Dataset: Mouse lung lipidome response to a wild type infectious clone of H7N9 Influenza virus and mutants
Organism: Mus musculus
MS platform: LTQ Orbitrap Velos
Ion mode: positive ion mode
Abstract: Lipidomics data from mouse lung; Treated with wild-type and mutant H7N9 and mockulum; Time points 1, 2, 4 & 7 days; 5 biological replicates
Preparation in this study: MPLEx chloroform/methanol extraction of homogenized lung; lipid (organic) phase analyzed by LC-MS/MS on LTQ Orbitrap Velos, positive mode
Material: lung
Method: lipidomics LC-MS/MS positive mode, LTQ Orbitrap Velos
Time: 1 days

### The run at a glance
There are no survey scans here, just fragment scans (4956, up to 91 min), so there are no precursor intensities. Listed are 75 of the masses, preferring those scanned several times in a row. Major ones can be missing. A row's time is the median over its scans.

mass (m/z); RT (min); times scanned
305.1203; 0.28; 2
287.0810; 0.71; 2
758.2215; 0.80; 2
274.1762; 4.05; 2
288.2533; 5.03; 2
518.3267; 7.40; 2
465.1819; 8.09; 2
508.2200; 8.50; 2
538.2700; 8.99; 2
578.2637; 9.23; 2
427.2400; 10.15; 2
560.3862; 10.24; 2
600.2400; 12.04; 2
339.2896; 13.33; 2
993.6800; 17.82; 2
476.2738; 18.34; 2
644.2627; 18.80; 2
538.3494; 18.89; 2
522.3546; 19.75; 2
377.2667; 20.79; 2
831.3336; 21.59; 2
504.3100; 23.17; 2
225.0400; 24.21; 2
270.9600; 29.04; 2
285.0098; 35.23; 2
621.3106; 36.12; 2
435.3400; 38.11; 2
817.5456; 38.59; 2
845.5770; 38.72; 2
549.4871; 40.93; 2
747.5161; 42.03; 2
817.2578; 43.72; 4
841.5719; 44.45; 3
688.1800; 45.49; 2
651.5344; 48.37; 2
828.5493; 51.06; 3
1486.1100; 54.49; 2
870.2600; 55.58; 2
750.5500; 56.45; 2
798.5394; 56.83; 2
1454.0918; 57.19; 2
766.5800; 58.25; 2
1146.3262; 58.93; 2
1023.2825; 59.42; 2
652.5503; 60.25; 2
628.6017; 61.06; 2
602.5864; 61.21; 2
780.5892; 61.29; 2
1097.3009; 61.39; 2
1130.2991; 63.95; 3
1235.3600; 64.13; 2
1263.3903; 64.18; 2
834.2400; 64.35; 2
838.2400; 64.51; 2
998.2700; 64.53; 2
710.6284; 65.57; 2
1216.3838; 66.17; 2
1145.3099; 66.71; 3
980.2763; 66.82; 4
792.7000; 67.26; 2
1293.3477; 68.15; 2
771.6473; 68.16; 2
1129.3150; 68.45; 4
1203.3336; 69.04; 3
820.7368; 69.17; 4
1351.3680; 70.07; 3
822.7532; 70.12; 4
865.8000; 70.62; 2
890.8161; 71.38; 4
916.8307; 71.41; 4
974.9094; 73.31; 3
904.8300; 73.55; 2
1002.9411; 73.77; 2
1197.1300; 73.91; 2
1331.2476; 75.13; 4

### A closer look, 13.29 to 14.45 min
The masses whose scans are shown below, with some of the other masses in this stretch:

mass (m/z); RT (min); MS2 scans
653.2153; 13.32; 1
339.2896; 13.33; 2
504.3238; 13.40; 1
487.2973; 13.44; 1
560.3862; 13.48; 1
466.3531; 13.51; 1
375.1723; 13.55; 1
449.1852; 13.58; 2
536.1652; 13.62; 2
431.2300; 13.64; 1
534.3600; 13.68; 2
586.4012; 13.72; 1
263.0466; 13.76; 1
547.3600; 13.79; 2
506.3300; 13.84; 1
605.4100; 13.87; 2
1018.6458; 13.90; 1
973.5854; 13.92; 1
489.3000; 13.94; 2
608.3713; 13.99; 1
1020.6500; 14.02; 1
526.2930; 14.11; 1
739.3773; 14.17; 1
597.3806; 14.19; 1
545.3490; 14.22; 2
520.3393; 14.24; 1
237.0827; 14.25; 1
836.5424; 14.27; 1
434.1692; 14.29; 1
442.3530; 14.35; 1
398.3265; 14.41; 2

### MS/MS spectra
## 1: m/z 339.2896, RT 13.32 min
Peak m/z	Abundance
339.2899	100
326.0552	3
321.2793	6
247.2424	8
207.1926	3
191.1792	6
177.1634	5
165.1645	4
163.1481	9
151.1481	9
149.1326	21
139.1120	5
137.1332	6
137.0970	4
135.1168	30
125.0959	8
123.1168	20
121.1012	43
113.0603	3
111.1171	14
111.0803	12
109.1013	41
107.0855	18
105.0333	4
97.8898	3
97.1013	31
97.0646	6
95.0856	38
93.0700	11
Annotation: Ion formula C21H39O3+; adduct and structure open. Confidence 1.00.
Annotated peaks:
- m/z 339.2899 C21H39O3+ precursor
- m/z 321.2793 C21H37O2+ loss of H2O
- m/z 247.2424 C18H31+ loss of C3H8O3
- m/z 191.1792 C14H23+
- m/z 177.1634 C13H21+
- m/z 165.1645 C12H21+
- m/z 163.1481 C12H19+
- m/z 151.1481 C11H19+
- m/z 149.1326 C11H17+
- m/z 139.1120 C9H15O+
- m/z 137.1332 C10H17+
- m/z 137.0970 C9H13O+
- m/z 135.1168 C10H15+
- m/z 125.0959 C8H13O+
- m/z 123.1168 C9H15+
- m/z 121.1012 C9H13+
- m/z 113.0603 C6H9O2+
- m/z 111.1171 C8H15+
- m/z 111.0803 C7H11O+
- m/z 109.1013 C8H13+
- m/z 107.0855 C8H11+
- m/z 105.0333 C7H5O+
- m/z 97.1013 C7H13+
- m/z 97.0646 C6H9O+
- m/z 95.0856 C7H11+
- m/z 93.0700 C7H9+

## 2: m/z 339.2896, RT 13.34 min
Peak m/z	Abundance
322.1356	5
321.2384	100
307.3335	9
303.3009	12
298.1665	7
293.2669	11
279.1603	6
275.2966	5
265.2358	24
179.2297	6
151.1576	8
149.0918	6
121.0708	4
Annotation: Ion formula C21H39O3+; adduct and structure open. This scan alone may not settle the call. Much of the strong signal is not assigned to this ion.

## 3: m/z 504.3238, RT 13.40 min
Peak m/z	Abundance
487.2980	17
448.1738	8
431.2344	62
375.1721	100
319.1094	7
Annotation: Best ion formula, uncertain: C29H47NO4P+. Confidence 0.59.
Annotated peaks:
- m/z 487.2980 C29H44O4P+ loss of NH3
- m/z 431.2344 C25H36O4P+ loss of C4H11N
- m/z 375.1721 C21H28O4P+
- m/z 319.1094 C17H20O4P+
Chance of each structure for C29H43O4P [M+NH4]+:
- CC(C)(C)c1cc2c(c(C(C)(C)C)c1)OP(=O)(O)Oc1c(cc(C(C)(C)C)cc1C(C)(C)C)C2 (0.29)
- something else (0.71)

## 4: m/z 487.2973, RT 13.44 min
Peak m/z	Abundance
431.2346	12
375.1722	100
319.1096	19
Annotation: Likely formula C29H43O4P ([M+H]+, ion C29H44O4P+). Confidence 0.94.
Annotated peaks:
- m/z 431.2346 C25H36O4P+ loss of C4H8
- m/z 375.1722 C21H28O4P+
- m/z 319.1096 C17H20O4P+
Chance of each structure for C29H43O4P [M+H]+:
- CC(C)(C)c1cc2c(c(C(C)(C)C)c1)OP(=O)(O)Oc1c(cc(C(C)(C)C)cc1C(C)(C)C)C2 (0.33)
- CC(C)(C)c1ccc2c(C(C)(C)C)c1Cc1c(C(C)(C)C)ccc(c1C(C)(C)C)OP(=O)(O)O2 (0.04)
- COP1(=O)Oc2c(cc(C(C)(C)C)cc2C(C)(C)C)-c2cc(C(C)(C)C)cc(C(C)(C)C)c2O1 (0.04)
- CC(C)(C)c1cc2c(c(C(C)(C)C)c1)Cc1c(cc(C(C)(C)C)cc1C(C)(C)C)OP(=O)(O)O2 (0.04)
- something else (0.55)

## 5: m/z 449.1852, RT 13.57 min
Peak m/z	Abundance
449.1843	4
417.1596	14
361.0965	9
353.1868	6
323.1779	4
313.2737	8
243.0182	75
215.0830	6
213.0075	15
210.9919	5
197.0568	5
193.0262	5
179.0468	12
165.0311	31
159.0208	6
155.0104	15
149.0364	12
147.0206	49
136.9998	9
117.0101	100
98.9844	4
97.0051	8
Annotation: Best ion formula, uncertain: C20H35O7P2+. Confidence 0.58.
Annotated peaks:
- m/z 449.1843 C20H35O7P2+ precursor
- m/z 417.1596 C19H31O6P2+ loss of CH4O
- m/z 361.0965 C15H23O6P2+ loss of C5H12O
- m/z 353.1868 C19H30O4P+ loss of CH5O3P
- m/z 323.1779 C18H28O3P+
- m/z 243.0182 C6H13O6P2+
- m/z 215.0830 C10H16O3P+
- m/z 213.0075 C5H11O5P2+
- m/z 210.9919 C5H9O5P2+
- m/z 179.0468 C6H12O4P+
- m/z 165.0311 C5H10O4P+
- m/z 159.0208 C6H8O3P+
- m/z 149.0364 C5H10O3P+
- m/z 147.0206 C5H8O3P+
- m/z 136.9998 C3H6O4P+
- m/z 98.9844 H4O4P+
- m/z 97.0051 CH6O3P+

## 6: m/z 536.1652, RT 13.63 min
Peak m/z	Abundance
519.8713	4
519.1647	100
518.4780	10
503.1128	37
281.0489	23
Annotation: Reads as siloxane background ion. This scan alone may not settle the call. Confidence 0.93.

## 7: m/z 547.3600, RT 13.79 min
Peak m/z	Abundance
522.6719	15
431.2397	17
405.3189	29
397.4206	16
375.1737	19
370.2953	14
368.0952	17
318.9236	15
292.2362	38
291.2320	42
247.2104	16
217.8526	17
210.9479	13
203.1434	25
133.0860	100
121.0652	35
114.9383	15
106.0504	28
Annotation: Fragments with one fitting formula: 121.0652 C8H9O+, 106.0504 C3H8NO3+. Formula candidates: C28H55N2O4S2+ 0.21. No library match.

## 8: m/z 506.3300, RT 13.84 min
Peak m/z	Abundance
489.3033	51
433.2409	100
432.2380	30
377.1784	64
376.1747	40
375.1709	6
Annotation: Losses from the precursor: NH3 to 489.3033. Formula candidates: C29H48NO4S+ 0.47. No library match.

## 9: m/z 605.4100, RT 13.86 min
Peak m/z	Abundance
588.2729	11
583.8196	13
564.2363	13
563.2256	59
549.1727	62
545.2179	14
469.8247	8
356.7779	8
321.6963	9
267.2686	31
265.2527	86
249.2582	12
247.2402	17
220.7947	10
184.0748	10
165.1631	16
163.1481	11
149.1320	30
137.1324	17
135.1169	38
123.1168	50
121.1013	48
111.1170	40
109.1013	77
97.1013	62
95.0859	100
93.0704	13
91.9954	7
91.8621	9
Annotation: Fragments with one fitting formula: 165.1631 C12H21+, 163.1481 C12H19+, 149.1320 C11H17+, 137.1324 C10H17+, 135.1169 C10H15+, 123.1168 C9H15+, 121.1013 C9H13+, 111.1170 C8H15+, 109.1013 C8H13+, 97.1013 C7H13+, 95.0859 C7H11+, 93.0704 C7H9+. No confident formula. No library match.

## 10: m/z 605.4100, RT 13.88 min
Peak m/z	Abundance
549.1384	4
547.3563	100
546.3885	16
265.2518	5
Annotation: Formula candidates: C41H53N2O2+ 0.14. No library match.

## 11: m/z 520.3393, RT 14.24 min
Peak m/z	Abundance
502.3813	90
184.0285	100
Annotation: Best ion formula, uncertain: C26H51NO7P+. Confidence 0.66.
Annotated peaks:
- m/z 184.0285 C8H9O3P+•

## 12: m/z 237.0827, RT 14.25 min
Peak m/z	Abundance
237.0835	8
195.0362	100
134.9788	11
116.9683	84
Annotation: Reads as inorganic or metal-containing ion. Confidence 0.93.

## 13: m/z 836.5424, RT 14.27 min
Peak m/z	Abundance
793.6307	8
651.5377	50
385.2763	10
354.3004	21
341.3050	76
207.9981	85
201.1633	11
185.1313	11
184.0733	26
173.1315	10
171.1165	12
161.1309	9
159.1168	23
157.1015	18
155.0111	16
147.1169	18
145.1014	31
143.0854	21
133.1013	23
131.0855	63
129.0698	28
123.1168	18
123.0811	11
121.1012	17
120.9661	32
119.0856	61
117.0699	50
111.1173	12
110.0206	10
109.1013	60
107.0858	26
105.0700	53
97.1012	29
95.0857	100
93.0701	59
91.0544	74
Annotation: phosphatidylserine; PS 40:6; C46H78NO10P; [M+H]+.
Annotated peaks:
- m/z 354.3004 C21H40NO3+
- m/z 341.3050 C21H41O3+
- m/z 201.1633 C15H21+
- m/z 171.1165 C13H15+
- m/z 159.1168 C12H15+
- m/z 157.1015 C12H13+
- m/z 155.0111 C3H8O5P+
- m/z 147.1169 C11H15+
- m/z 145.1014 C11H13+
- m/z 143.0854 C11H11+
- m/z 133.1013 C10H13+
- m/z 131.0855 C10H11+
- m/z 129.0698 C10H9+
- m/z 123.1168 C9H15+
- m/z 123.0811 C8H11O+
- m/z 121.1012 C9H13+
- m/z 119.0856 C9H11+
- m/z 117.0699 C9H9+
- m/z 111.1173 C8H15+
- m/z 109.1013 C8H13+
- m/z 107.0858 C8H11+
- m/z 105.0700 C8H9+
- m/z 97.1012 C7H13+
- m/z 95.0857 C7H11+
- m/z 93.0701 C7H9+
- m/z 91.0544 C7H7+

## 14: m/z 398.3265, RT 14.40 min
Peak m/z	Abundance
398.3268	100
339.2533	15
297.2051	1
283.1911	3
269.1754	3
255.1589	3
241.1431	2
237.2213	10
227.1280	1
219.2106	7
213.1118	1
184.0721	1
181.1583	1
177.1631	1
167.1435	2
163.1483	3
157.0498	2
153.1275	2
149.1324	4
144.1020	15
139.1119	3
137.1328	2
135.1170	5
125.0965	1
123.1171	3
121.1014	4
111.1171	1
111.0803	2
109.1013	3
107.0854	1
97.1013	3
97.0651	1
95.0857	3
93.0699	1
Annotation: Ion formula C23H44NO4+; adduct and structure open. Confidence 1.00.
Annotated peaks:
- m/z 398.3268 C23H44NO4+ precursor
- m/z 339.2533 C20H35O4+ loss of C3H9N
- m/z 297.2051 C17H29O4+
- m/z 283.1911 C16H27O4+
- m/z 269.1754 C15H25O4+
- m/z 255.1589 C14H23O4+
- m/z 241.1431 C13H21O4+
- m/z 237.2213 C16H29O+
- m/z 227.1280 C12H19O4+
- m/z 219.2106 C16H27+
- m/z 213.1118 C11H17O4+
- m/z 181.1583 C12H21O+
- m/z 177.1631 C13H21+
- m/z 167.1435 C11H19O+
- m/z 163.1483 C12H19+
- m/z 157.0498 C7H9O4+
- m/z 153.1275 C10H17O+
- m/z 149.1324 C11H17+
- m/z 144.1020 C7H14NO2+
- m/z 139.1119 C9H15O+
- m/z 137.1328 C10H17+
- m/z 135.1170 C10H15+
- m/z 125.0965 C8H13O+
- m/z 123.1171 C9H15+
- m/z 121.1014 C9H13+
- m/z 111.1171 C8H15+
- m/z 111.0803 C7H11O+
- m/z 109.1013 C8H13+
- m/z 107.0854 C8H11+
- m/z 97.1013 C7H13+
- m/z 97.0651 C6H9O+
- m/z 95.0857 C7H11+
- m/z 93.0699 C7H9+

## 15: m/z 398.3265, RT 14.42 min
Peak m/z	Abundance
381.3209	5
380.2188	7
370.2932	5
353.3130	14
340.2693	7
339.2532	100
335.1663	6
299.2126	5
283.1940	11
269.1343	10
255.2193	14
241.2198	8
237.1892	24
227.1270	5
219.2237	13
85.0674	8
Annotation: Best ion formula, uncertain: C23H44NO4+. Confidence 0.80. Class: Fatty Acyls.
Annotated peaks:
- m/z 339.2532 C20H35O4+ loss of C3H9N
- m/z 227.1270 C12H19O4+

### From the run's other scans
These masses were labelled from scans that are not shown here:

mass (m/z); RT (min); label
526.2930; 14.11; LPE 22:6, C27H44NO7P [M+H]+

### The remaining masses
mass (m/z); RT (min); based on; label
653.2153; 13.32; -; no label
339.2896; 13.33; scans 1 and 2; C21H39O3+
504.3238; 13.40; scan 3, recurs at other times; tentatively C29H47NO4P+ (perhaps background, or a peak's tail)
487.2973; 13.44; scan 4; probably C29H43O4P [M+H]+
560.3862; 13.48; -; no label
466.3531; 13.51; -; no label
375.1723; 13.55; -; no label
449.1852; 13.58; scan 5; tentatively C20H35O7P2+
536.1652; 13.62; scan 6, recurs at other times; probably a siloxane background ion (perhaps background, or a peak's tail)
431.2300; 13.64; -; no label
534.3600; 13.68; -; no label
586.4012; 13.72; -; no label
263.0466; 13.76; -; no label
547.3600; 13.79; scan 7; no label
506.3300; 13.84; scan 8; no label
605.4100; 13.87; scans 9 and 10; no label
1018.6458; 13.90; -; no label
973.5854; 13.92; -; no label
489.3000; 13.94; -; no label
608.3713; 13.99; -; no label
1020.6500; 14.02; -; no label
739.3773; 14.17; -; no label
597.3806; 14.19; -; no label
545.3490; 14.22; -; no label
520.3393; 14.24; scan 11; tentatively C26H51NO7P+
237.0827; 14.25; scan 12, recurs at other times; probably an inorganic or metal-containing ion (perhaps background, or a peak's tail)
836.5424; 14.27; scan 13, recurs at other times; PS 40:6, C46H78NO10P [M+H]+ (perhaps background, or a peak's tail)
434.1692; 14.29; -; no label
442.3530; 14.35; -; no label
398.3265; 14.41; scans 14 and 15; C23H44NO4+